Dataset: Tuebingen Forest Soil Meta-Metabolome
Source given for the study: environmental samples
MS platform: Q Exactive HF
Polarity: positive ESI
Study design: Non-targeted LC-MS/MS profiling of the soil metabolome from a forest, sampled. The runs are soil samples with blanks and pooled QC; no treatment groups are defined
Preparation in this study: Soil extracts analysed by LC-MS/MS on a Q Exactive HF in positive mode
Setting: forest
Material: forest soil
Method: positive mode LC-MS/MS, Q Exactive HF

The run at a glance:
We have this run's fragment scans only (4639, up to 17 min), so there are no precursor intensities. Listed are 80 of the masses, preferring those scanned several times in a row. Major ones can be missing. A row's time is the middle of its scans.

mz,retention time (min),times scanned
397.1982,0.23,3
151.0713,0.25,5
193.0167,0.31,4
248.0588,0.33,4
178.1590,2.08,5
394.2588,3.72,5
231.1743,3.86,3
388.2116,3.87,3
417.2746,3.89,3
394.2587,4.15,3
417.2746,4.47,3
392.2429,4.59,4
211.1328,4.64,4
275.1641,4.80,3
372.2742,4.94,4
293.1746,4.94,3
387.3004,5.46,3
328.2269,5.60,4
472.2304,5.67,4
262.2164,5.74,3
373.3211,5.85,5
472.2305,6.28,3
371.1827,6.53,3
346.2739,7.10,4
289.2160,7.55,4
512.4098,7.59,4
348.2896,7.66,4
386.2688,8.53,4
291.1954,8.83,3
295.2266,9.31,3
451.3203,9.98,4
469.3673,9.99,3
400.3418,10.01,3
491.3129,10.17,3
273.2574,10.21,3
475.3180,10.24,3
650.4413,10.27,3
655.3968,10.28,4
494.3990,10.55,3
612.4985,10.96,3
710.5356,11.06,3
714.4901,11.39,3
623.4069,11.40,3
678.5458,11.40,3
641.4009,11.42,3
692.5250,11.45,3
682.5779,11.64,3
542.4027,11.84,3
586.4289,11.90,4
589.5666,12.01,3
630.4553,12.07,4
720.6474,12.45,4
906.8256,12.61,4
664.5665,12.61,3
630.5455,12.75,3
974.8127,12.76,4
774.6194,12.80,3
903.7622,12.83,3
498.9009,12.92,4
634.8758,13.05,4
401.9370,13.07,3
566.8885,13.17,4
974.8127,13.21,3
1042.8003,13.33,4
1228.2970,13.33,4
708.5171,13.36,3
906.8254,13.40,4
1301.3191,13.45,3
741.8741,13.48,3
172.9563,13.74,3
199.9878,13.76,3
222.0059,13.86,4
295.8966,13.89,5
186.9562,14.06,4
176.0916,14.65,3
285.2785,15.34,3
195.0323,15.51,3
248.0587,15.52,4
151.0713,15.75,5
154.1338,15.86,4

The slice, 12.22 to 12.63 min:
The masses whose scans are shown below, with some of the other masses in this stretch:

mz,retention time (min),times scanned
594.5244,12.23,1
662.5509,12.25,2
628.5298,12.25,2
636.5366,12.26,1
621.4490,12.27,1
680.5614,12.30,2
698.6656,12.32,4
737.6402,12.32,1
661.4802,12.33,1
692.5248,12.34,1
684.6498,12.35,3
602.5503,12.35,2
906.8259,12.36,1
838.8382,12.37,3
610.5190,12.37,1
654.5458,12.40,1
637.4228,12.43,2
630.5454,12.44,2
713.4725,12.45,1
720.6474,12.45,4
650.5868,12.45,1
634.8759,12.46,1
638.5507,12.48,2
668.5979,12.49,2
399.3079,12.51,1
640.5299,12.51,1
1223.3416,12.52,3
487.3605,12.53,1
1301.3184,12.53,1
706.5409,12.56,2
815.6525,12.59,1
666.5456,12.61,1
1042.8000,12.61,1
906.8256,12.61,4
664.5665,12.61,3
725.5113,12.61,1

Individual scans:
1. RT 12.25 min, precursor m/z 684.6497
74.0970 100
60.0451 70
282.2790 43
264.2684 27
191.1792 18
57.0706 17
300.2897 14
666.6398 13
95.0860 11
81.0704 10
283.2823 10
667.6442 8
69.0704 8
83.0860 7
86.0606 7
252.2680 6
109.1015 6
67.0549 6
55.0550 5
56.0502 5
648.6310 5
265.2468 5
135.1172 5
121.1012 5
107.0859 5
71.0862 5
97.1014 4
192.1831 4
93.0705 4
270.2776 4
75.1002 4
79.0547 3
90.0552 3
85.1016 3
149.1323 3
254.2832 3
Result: Likely formula C42H85NO5 ([M+H]+, ion C42H86NO5+).
Peak assignments:
  55.0550: C4H7+
  56.0502: C3H6N+
  57.0706: C4H9+
  60.0451: C2H6NO+
  67.0549: C5H7+
  69.0704: C5H9+
  71.0862: C5H11+
  74.0970: C4H12N+
  81.0704: C6H9+
  83.0860: C6H11+
  86.0606: C4H8NO+
  95.0860: C7H11+
  97.1014: C7H13+
  107.0859: C8H11+
  109.1015: C8H13+
  191.1792: C14H23+
  264.2684: C18H34N+
  282.2790: C18H36NO+
  300.2897: C18H38NO2+
  648.6310: C42H82NO3+
  666.6398: C42H84NO4+

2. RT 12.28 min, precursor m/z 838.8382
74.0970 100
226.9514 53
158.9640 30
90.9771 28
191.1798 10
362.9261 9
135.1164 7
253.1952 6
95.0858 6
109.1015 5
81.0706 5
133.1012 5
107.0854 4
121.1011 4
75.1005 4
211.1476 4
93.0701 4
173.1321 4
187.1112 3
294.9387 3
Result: Fragments with one fitting formula: 109.1015 C8H13+, 95.0858 C7H11+, 74.0970 C4H12N+. Formula: undetermined. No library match.

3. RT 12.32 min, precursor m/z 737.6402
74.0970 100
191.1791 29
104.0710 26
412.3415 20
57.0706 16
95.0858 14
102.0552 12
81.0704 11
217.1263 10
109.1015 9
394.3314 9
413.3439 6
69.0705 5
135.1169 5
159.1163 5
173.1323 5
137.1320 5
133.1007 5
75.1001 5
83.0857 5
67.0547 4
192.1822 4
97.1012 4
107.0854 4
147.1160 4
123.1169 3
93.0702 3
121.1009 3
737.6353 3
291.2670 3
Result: Ranked ion formulas (unconfirmed): C44H85N2O6+, score 0.74. If C44H85N2O6+: fragment formulas: 394.3314 C24H44NO3+, 191.1791 C14H23+, 137.1320 C10H17+, 109.1015 C8H13+, 104.0710 C4H10NO2+, 102.0552 C4H8NO2+, 95.0858 C7H11+, 83.0857 C6H11+, 81.0704 C6H9+, 74.0970 C4H12N+, 69.0705 C5H9+, 67.0547 C5H7+, 57.0706 C4H9+. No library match.

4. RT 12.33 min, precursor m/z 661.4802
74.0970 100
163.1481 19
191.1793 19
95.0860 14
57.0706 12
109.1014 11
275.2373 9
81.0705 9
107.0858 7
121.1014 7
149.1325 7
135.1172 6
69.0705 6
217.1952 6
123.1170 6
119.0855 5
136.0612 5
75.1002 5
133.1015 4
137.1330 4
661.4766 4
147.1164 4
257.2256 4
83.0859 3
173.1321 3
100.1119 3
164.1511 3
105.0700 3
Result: Fragments with one fitting formula: 163.1481 C12H19+, 149.1325 C11H17+, 119.0855 C9H11+, 109.1014 C8H13+, 107.0858 C8H11+, 95.0860 C7H11+. Formula: undetermined. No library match.

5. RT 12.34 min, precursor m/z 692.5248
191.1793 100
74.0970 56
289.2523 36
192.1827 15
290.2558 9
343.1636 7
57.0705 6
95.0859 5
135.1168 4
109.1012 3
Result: Ion formula probably C44H70NO5+.
Peak assignments:
  57.0705: C4H9+
  95.0859: C7H11+
  191.1793: C14H23+
  289.2523: C20H33O+

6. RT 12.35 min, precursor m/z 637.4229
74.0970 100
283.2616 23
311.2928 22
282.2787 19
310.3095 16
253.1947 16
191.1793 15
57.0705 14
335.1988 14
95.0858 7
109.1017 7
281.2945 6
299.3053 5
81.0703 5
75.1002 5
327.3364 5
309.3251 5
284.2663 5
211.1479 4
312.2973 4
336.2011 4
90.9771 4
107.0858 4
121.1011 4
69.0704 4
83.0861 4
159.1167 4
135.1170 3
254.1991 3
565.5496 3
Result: Fragments with one fitting formula: 109.1017 C8H13+, 95.0858 C7H11+, 74.0970 C4H12N+. Formula: undetermined. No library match.

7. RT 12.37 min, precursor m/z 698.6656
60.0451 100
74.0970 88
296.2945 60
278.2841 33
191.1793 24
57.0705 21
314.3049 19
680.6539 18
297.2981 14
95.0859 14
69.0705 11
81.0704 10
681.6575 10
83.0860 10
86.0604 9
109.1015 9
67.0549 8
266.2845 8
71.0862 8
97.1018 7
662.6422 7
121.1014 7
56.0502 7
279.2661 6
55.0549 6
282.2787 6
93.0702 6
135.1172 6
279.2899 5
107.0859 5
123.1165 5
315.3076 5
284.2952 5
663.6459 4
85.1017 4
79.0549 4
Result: Likely formula C43H87NO5 ([M+H]+, ion C43H88NO5+).
Peak assignments:
  55.0549: C4H7+
  56.0502: C3H6N+
  57.0705: C4H9+
  60.0451: C2H6NO+
  67.0549: C5H7+
  69.0705: C5H9+
  71.0862: C5H11+
  74.0970: C4H12N+
  81.0704: C6H9+
  83.0860: C6H11+
  85.1017: C6H13+
  86.0604: C4H8NO+
  93.0702: C7H9+
  95.0859: C7H11+
  97.1018: C7H13+
  107.0859: C8H11+
  109.1015: C8H13+
  191.1793: C14H23+
  266.2845: C18H36N+
  278.2841: C19H36N+
  282.2787: C18H36NO+
  284.2952: C18H38NO+
  296.2945: C19H38NO+
  314.3049: C19H40NO2+

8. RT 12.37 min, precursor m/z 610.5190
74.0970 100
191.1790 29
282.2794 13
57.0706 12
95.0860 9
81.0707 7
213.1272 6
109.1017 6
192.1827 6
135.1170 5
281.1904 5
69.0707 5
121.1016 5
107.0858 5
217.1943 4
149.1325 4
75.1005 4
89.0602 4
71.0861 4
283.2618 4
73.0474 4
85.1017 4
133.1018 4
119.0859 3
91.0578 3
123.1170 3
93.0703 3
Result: Composition C40H68NO3+; not identified further. Another ion of the same compound would help confirm this.
Peak assignments:
  57.0706: C4H9+
  69.0707: C5H9+
  71.0861: C5H11+
  74.0970: C4H12N+
  81.0707: C6H9+
  95.0860: C7H11+
  107.0858: C8H11+
  109.1017: C8H13+
  149.1325: C11H17+
  191.1790: C14H23+
  213.1272: C15H17O+
  281.1904: C20H25O+
  282.2794: C18H36NO+

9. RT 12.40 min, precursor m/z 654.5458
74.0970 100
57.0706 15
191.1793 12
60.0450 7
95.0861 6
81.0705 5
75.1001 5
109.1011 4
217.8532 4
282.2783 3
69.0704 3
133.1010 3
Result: Ranked ion formulas (unconfirmed): C42H72NO4+, score 0.71. If C42H72NO4+: assigned product ions: 191.1793 C14H23+, 109.1011 C8H13+, 95.0861 C7H11+, 81.0705 C6H9+, 57.0706 C4H9+. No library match.

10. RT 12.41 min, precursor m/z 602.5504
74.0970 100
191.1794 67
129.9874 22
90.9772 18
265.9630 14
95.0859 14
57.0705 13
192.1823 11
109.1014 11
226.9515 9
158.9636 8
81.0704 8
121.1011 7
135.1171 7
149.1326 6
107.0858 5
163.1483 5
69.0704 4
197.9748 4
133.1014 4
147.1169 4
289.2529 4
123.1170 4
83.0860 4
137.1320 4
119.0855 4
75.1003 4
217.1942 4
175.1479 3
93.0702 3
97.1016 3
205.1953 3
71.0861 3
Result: Ranked ion formulas (unconfirmed): C39H72NO3+, score 0.72. If C39H72NO3+: fragments: 191.1794 C14H23+, 163.1483 C12H19+, 149.1326 C11H17+, 109.1014 C8H13+, 107.0858 C8H11+, 95.0859 C7H11+, 81.0704 C6H9+, 74.0970 C4H12N+, 69.0704 C5H9+, 57.0705 C4H9+. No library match.

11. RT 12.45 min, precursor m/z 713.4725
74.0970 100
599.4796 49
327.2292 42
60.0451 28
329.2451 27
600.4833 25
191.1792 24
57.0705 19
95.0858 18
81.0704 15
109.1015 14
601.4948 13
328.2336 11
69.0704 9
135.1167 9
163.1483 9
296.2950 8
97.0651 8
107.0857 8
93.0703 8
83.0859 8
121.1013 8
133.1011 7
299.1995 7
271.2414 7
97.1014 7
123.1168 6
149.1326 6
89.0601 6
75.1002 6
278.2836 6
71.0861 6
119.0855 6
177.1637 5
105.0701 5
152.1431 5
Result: Fragments with one fitting formula: 163.1483 C12H19+, 149.1326 C11H17+, 119.0855 C9H11+, 109.1015 C8H13+, 107.0857 C8H11+, 97.1014 C7H13+, 97.0651 C6H9O+, 95.0858 C7H11+, 93.0703 C7H9+, 89.0601 C4H9O2+, 83.0859 C6H11+, 81.0704 C6H9+, 74.0970 C4H12N+, 71.0861 C5H11+, 69.0704 C5H9+. Formula: undetermined. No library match.

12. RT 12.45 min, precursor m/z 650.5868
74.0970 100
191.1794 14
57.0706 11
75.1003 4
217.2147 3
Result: Ranked ion formulas (unconfirmed): C44H76NO2+, score 0.87. If C44H76NO2+: fragments: 191.1794 C14H23+, 57.0706 C4H9+. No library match.

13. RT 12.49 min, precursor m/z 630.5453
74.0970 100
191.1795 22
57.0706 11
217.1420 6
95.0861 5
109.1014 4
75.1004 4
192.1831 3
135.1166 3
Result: Ion formula probably C40H72NO4+.
Peak assignments:
  57.0706: C4H9+
  95.0861: C7H11+
  109.1014: C8H13+
  191.1795: C14H23+

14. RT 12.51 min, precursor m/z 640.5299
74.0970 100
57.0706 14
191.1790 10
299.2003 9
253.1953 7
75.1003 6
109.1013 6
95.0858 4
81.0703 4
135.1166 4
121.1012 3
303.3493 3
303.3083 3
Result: Ion formula probably C41H70NO4+.
Peak assignments:
  57.0706: C4H9+
  81.0703: C6H9+
  95.0858: C7H11+
  109.1013: C8H13+
  191.1790: C14H23+
  253.1953: C19H25+
  299.2003: C20H27O2+

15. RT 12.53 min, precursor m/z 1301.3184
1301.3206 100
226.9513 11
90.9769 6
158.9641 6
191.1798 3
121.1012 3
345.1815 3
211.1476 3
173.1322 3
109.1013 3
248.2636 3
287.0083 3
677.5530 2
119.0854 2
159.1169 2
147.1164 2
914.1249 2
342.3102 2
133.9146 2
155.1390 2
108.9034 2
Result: Fragments with one fitting formula: 119.0854 C9H11+, 109.1013 C8H13+. Formula: undetermined. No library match.

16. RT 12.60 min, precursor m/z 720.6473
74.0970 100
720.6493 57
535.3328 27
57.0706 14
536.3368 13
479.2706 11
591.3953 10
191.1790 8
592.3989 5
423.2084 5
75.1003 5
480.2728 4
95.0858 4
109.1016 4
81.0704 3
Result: Probably Cer 43:0;O4, C43H87NO5, as [M+Na]+. Another ion of the same compound would help confirm this.
Peak assignments:
  57.0706: C4H9+
  74.0970: C4H12N+
  191.1790: C14H23+
  720.6493: C43H87NNaO5+ precursor

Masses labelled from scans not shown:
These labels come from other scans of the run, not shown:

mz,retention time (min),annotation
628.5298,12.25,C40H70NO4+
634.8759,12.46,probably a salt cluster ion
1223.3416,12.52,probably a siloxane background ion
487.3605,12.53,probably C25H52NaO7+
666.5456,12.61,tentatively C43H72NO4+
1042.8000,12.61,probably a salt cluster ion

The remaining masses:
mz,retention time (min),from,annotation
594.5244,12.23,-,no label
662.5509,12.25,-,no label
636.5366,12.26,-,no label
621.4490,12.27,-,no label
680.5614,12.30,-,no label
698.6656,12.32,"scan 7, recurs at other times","probably C43H87NO5 [M+H]+ (perhaps background, or a peak's tail)"
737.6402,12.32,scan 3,no label
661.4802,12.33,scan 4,no label
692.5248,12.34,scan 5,tentatively C44H70NO5+
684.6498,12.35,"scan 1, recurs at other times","probably C42H85NO5 [M+H]+ (perhaps background, or a peak's tail)"
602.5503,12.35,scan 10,no label
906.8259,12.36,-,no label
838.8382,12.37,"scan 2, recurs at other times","no label (perhaps background, or a peak's tail)"
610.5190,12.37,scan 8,probably C40H68NO3+
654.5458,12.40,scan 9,no label
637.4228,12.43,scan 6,no label
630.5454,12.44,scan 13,tentatively C40H72NO4+
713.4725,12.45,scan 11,no label
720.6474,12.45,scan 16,"likely Cer 43:0;O4, C43H87NO5 [M+Na]+"
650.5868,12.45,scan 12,no label
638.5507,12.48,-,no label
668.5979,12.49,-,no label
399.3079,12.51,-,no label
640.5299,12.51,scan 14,tentatively C41H70NO4+
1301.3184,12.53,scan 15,no label
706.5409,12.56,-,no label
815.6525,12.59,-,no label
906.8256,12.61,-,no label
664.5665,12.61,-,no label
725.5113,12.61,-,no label